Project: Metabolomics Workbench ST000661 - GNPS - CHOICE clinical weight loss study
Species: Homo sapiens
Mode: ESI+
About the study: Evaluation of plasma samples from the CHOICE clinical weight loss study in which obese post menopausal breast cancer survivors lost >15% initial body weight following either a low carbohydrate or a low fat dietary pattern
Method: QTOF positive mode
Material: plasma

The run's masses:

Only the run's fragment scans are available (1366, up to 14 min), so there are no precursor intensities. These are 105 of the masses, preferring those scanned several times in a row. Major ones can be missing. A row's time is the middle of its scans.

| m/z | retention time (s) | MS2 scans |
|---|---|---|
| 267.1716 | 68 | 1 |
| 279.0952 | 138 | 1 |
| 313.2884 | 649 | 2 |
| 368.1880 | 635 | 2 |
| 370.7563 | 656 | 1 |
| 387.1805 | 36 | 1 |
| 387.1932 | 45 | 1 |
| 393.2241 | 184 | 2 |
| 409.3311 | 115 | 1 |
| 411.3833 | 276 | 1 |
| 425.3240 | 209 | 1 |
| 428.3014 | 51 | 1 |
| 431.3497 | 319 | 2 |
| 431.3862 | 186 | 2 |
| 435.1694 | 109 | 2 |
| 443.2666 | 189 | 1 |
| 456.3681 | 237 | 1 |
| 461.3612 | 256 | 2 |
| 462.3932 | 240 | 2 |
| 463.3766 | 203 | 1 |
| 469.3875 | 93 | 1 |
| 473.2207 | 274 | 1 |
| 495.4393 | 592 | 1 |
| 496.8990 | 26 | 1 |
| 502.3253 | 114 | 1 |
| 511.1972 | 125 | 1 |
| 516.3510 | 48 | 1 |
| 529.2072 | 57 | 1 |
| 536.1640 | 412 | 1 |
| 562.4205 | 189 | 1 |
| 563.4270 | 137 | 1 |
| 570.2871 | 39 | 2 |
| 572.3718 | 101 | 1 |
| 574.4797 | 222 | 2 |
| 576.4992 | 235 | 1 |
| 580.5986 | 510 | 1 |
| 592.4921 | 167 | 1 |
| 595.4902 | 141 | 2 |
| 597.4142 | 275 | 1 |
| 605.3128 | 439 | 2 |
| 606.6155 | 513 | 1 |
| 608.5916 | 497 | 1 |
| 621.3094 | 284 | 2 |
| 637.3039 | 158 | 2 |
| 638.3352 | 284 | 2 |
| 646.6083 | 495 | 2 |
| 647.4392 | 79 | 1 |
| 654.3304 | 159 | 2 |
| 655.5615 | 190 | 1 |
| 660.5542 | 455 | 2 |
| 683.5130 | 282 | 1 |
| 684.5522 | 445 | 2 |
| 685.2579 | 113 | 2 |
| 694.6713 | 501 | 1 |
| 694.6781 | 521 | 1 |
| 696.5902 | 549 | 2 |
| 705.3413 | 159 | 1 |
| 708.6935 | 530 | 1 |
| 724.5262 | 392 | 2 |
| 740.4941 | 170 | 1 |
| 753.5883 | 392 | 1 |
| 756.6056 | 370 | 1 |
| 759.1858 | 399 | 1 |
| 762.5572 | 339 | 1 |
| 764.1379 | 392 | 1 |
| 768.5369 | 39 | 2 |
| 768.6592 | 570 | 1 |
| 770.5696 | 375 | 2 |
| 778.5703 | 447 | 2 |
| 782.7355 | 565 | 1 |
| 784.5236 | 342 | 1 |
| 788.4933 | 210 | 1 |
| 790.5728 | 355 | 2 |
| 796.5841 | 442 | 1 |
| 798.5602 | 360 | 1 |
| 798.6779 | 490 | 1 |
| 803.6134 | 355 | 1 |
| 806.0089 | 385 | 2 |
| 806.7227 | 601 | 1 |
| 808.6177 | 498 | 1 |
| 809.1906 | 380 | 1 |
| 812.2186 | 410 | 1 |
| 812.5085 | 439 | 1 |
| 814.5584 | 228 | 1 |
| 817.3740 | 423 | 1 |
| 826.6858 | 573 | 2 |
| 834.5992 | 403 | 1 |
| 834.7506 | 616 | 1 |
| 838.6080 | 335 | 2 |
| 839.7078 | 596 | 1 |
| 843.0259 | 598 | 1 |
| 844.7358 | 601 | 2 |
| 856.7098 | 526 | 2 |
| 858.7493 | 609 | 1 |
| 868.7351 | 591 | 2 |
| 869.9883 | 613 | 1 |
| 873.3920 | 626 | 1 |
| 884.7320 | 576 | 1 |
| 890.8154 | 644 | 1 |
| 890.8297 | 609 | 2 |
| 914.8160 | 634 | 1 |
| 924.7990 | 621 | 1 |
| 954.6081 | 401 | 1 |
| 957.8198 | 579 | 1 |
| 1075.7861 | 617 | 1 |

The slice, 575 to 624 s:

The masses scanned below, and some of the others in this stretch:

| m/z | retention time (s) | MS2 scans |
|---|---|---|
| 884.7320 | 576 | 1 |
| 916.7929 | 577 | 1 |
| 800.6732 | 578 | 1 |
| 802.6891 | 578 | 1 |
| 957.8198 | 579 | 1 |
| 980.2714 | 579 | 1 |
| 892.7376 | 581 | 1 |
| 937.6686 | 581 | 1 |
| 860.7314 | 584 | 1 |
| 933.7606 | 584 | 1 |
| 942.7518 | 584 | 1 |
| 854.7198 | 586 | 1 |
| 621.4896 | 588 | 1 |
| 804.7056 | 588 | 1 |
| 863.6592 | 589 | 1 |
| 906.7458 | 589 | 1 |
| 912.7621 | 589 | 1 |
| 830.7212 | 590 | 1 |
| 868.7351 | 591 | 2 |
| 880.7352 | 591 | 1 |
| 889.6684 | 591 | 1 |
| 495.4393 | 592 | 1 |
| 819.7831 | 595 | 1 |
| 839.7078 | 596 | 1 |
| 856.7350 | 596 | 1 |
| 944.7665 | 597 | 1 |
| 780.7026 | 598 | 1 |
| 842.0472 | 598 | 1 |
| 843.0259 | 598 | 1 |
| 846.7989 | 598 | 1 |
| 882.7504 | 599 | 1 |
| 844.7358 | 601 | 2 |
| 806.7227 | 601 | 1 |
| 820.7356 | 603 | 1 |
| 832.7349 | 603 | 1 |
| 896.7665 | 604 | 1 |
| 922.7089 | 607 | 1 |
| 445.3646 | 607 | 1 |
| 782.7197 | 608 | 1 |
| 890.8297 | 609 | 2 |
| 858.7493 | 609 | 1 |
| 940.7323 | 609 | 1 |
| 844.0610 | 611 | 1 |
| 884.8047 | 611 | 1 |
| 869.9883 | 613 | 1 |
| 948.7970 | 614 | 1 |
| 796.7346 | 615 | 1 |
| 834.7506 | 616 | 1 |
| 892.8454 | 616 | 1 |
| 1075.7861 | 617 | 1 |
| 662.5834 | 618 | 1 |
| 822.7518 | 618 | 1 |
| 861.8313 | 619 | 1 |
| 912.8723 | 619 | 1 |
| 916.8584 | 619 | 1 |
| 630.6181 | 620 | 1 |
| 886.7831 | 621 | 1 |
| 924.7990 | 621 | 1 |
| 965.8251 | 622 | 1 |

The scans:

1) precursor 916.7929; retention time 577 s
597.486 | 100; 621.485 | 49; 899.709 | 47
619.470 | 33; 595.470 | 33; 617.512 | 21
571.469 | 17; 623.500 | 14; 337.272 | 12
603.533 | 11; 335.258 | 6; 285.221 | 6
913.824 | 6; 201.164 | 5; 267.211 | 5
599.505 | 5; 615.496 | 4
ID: Ion formula C57H106NO7+; adduct and structure open.

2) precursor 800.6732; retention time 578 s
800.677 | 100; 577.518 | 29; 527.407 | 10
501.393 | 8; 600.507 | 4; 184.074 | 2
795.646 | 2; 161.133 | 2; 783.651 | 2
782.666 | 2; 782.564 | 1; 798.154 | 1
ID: Ion formula C48H91NNaO6+; adduct and structure open. This ion alone may not settle the call. Estimated probability 0.94.
Peak assignments:
  161.133 C12H17+
  501.393 C30H54NaO4+
  527.407 C32H56NaO4+
  782.666 C48H89NNaO5+ (loss of H2O)
  783.651 C48H88NaO6+ (loss of NH3)
  800.677 C48H91NNaO6+ (precursor)

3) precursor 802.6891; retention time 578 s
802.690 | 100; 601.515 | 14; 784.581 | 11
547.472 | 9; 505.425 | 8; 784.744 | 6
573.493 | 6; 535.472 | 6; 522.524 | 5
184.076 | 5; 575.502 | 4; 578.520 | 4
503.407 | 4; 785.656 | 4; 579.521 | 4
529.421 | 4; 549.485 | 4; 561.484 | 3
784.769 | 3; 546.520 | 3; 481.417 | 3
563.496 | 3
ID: The ion is best explained as C50H92NO6+.
Peak assignments:
  184.076 C12H10NO+
  503.407 C32H55O4+
  505.425 C32H57O4+
  522.524 C34H68NO2+
  535.472 C34H63O4+
  547.472 C35H63O4+
  575.502 C37H67O4+
  802.690 C50H92NO6+ (precursor)

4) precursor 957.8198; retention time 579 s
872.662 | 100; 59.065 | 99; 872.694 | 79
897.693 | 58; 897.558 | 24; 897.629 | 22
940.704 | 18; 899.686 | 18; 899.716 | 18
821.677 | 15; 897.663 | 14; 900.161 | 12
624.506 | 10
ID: Ion formula probably C59H109N2O7+. This ion alone may not settle the call.

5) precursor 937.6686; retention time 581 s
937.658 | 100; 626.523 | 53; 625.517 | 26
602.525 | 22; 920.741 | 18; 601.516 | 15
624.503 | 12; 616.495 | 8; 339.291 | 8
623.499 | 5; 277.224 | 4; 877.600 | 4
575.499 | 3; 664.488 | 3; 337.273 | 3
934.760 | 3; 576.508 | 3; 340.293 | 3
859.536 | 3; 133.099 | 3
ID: Ion formula probably C59H94KO6+. This ion alone may not settle the call.

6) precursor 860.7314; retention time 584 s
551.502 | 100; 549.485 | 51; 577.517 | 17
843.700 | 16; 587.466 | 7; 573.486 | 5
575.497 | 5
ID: Ion C53H98NO7+, likely [M+NH4]+ of C53H94O7; structure open. Estimated probability 0.97.
Peak assignments:
  549.485 C35H65O4+
  551.502 C35H67O4+
  573.486 C37H65O4+
  577.517 C37H69O4+
  587.466 C37H63O5+

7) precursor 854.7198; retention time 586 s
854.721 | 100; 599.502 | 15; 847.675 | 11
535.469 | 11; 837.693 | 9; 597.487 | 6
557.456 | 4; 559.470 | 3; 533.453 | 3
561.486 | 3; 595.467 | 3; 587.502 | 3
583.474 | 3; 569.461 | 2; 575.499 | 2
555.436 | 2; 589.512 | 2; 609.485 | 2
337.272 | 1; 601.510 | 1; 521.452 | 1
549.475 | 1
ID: [M+NH4]+ of TG 51:6, C54H92O6 (rule-based lipid annotation).
Peak assignments:
  557.456 C36H61O4+
  559.470 C36H63O4+
  561.486 C36H65O4+
  583.474 C38H63O4+
  587.502 C38H67O4+
  597.487 C39H65O4+
  599.502 C39H67O4+
  609.485 C40H65O4+
  837.693 C54H93O6+ (loss of NH3)
  854.721 C54H96NO6+ (precursor)

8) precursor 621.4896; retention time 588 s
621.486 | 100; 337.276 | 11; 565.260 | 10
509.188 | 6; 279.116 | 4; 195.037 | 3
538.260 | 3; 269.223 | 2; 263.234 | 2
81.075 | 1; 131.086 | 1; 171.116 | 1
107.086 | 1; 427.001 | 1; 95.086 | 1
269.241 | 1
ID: Ion formula probably C41H65O4+. A better scan would help confirm this.

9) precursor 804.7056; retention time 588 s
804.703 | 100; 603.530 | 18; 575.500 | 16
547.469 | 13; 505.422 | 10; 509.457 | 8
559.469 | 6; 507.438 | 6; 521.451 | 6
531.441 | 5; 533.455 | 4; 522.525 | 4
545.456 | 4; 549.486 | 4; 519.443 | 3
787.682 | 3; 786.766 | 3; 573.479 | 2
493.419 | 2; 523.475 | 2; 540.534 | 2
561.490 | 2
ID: The ion is best explained as C50H94NO6+.
Peak assignments:
  509.457 C32H61O4+
  519.443 C33H59O4+
  522.525 C34H68NO2+
  523.475 C33H63O4+
  531.441 C34H59O4+
  533.455 C34H61O4+
  540.534 C34H70NO3+
  545.456 C35H61O4+
  549.486 C35H65O4+
  561.490 C36H65O4+
  787.682 C50H91O6+ (loss of NH3)
  804.703 C50H94NO6+ (precursor)

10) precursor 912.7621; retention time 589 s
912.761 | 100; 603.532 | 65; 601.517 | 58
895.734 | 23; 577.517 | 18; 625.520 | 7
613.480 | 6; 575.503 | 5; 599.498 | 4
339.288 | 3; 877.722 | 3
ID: Ion formula probably C57H102NO7+.
Peak assignments:
  339.288 C21H39O3+
  575.503 C37H67O4+
  577.517 C37H69O4+
  601.517 C39H69O4+
  603.532 C39H71O4+
  613.480 C39H65O5+
  625.520 C41H69O4+
  912.761 C57H102NO7+ (precursor)

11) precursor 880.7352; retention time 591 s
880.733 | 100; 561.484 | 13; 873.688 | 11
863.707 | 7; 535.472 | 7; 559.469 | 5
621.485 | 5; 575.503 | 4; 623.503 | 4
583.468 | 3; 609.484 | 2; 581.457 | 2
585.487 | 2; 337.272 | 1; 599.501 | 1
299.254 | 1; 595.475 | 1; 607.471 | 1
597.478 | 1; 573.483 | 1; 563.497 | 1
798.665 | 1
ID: triacylglycerol; TG 53:7; C56H94O6; [M+NH4]+.
Peak assignments:
  337.272 C21H37O3+
  535.472 C34H63O4+
  575.503 C37H67O4+
  581.457 C38H61O4+
  585.487 C38H65O4+
  595.475 C39H63O4+
  599.501 C39H67O4+
  607.471 C40H63O4+
  621.485 C41H65O4+
  623.503 C41H67O4+
  798.665 C50H88NO6+ (loss of C6H10)
  880.733 C56H98NO6+ (precursor)

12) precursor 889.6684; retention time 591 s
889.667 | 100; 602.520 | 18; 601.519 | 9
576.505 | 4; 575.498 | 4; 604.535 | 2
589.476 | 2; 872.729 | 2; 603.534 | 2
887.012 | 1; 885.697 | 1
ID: Ion formula probably C55H94KO6+.
Peak assignments:
  575.498 C39H68K+
  576.505 C39H69K+•
  589.476 C39H66KO+
  601.519 C39H69O4+
  602.520 C41H71K+•
  603.534 C39H71O4+
  604.535 C41H73K+•
  889.667 C55H94KO6+ (precursor)

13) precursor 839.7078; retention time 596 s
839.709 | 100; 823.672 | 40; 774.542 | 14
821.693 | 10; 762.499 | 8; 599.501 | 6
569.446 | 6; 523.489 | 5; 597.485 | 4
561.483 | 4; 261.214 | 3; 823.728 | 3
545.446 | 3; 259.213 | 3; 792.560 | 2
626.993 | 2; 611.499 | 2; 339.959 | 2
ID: Ion formula probably C54H95O6+. This ion alone may not settle the call.

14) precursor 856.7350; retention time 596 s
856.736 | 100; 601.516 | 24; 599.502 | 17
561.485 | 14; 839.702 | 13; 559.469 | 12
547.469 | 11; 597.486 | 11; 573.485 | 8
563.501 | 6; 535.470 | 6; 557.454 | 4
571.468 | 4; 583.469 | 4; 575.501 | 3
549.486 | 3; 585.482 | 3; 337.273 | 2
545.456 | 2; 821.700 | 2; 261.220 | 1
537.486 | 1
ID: Ion formula C54H98NO6+; adduct and structure open.

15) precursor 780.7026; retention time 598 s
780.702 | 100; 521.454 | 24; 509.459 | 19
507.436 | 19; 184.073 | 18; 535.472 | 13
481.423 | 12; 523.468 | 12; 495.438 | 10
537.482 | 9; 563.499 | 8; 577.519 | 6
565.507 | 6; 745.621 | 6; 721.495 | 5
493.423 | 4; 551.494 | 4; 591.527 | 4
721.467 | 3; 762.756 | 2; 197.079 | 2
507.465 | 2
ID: Formula only (level 4): ion C48H94NO6+; adduct uncertain.
Peak assignments:
  481.423 C30H57O4+
  493.423 C31H57O4+
  509.459 C32H61O4+
  521.454 C33H61O4+
  535.472 C34H63O4+
  577.519 C37H69O4+
  780.702 C48H94NO6+ (precursor)

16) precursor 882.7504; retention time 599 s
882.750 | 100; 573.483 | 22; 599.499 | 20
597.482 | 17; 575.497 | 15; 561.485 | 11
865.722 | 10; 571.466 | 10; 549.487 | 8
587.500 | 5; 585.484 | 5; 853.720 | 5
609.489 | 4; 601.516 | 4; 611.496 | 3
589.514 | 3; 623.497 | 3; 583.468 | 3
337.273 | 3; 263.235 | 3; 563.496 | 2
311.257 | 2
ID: Ion formula C56H100NO6+; adduct and structure open. A better scan would help confirm this.

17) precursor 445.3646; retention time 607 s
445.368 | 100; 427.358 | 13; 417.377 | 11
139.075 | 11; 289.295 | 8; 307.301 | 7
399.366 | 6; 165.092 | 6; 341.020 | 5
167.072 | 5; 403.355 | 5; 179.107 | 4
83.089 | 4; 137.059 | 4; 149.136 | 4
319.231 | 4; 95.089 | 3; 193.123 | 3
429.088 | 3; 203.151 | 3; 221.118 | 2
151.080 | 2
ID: Ion formula C29H49O3+; adduct and structure open. A better scan would help confirm this.

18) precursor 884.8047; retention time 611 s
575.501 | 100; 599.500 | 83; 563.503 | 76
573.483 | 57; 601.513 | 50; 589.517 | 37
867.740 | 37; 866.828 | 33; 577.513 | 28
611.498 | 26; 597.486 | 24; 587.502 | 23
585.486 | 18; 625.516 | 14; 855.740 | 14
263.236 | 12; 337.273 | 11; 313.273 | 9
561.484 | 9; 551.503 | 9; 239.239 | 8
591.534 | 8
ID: Ion C57H106NO5+, likely [M+NH4]+ of C57H102O5; structure open.

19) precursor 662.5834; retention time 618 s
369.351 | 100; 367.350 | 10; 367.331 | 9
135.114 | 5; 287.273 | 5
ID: Lipid: CE 18:4 (C45H72O2, [M+NH4]+). The chain is known only by its carbons and double bonds.
Peak assignments:
  287.273 C21H35+
  369.351 C27H45+

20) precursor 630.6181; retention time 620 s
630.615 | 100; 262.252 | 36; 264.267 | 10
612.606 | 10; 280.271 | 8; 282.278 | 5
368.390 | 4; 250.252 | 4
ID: Tentatively the lipid Cer 42:2;O2 (C42H81NO3, [M+H-H2O]+). Estimated probability 0.53.
Peak assignments:
  250.252 C17H32N+
  262.252 C18H32N+
  282.278 C18H36NO+
  368.390 C24H50NO+
  612.606 C42H78NO+ (loss of H2O)
  630.615 C42H80NO2+ (precursor)

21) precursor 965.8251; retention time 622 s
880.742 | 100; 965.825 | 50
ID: Ion formula probably C61H109N2O6+. This ion alone may not settle the call. Estimated probability 0.83.
Peak assignments:
  880.742 C56H98NO6+ (loss of C5H11N)
  965.825 C61H109N2O6+ (precursor)

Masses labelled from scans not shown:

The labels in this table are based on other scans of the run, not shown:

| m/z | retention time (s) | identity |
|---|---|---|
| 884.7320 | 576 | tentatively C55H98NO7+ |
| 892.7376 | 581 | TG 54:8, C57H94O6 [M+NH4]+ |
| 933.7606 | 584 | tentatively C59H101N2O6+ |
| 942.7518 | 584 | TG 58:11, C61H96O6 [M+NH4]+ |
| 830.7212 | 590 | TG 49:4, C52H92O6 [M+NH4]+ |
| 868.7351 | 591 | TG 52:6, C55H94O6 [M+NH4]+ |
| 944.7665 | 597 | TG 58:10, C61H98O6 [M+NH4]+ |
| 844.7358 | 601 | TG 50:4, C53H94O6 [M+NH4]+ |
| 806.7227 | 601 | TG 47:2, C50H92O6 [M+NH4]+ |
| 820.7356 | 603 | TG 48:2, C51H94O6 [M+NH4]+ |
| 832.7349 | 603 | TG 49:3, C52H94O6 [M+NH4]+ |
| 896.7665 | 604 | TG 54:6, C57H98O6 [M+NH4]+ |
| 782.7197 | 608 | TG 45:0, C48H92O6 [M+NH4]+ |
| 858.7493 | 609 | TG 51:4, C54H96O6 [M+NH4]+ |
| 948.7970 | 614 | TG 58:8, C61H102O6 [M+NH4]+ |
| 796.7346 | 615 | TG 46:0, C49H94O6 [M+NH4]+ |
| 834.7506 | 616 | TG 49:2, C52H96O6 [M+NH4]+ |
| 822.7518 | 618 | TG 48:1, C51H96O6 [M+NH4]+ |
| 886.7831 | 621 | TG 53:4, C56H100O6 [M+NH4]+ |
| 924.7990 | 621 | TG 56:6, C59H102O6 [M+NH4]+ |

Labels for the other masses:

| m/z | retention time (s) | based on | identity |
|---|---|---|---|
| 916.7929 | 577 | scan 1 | probably C57H106NO7+ |
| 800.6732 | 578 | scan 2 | probably C48H91NNaO6+ |
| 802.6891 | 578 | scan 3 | C50H92NO6+ |
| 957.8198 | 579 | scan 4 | tentatively C59H109N2O7+ |
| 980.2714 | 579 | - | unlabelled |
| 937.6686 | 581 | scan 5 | tentatively C59H94KO6+ |
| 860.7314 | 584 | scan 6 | probably C53H94O7 [M+NH4]+ |
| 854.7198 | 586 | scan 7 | TG 51:6, C54H92O6 [M+NH4]+ |
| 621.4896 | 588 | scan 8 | tentatively C41H65O4+ |
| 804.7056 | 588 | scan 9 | C50H94NO6+ |
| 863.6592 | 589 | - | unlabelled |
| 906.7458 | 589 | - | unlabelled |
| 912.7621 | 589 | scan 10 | tentatively C57H102NO7+ |
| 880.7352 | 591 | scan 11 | TG 53:7, C56H94O6 [M+NH4]+ |
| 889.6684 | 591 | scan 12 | tentatively C55H94KO6+ |
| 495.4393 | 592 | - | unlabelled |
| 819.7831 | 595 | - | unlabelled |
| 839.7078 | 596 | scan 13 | tentatively C54H95O6+ |
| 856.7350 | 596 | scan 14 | probably C54H98NO6+ |
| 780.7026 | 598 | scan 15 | C48H94NO6+ |
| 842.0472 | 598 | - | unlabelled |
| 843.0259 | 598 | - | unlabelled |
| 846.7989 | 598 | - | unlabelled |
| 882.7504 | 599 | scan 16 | probably C56H100NO6+ |
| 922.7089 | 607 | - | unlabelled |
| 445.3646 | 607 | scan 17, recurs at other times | probably C29H49O3+ (perhaps background, or a peak's tail) |
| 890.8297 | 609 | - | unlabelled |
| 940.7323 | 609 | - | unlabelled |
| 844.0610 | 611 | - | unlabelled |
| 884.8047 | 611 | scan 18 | probably C57H102O5 [M+NH4]+ |
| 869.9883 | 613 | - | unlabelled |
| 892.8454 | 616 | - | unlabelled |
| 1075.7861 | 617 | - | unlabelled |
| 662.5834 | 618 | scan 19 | CE 18:4, C45H72O2 [M+NH4]+ |
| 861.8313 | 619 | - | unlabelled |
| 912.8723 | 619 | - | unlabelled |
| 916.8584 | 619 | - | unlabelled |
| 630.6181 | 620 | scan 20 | tentatively Cer 42:2;O2, C42H81NO3 [M+H-H2O]+ |
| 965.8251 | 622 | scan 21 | tentatively C61H109N2O6+ |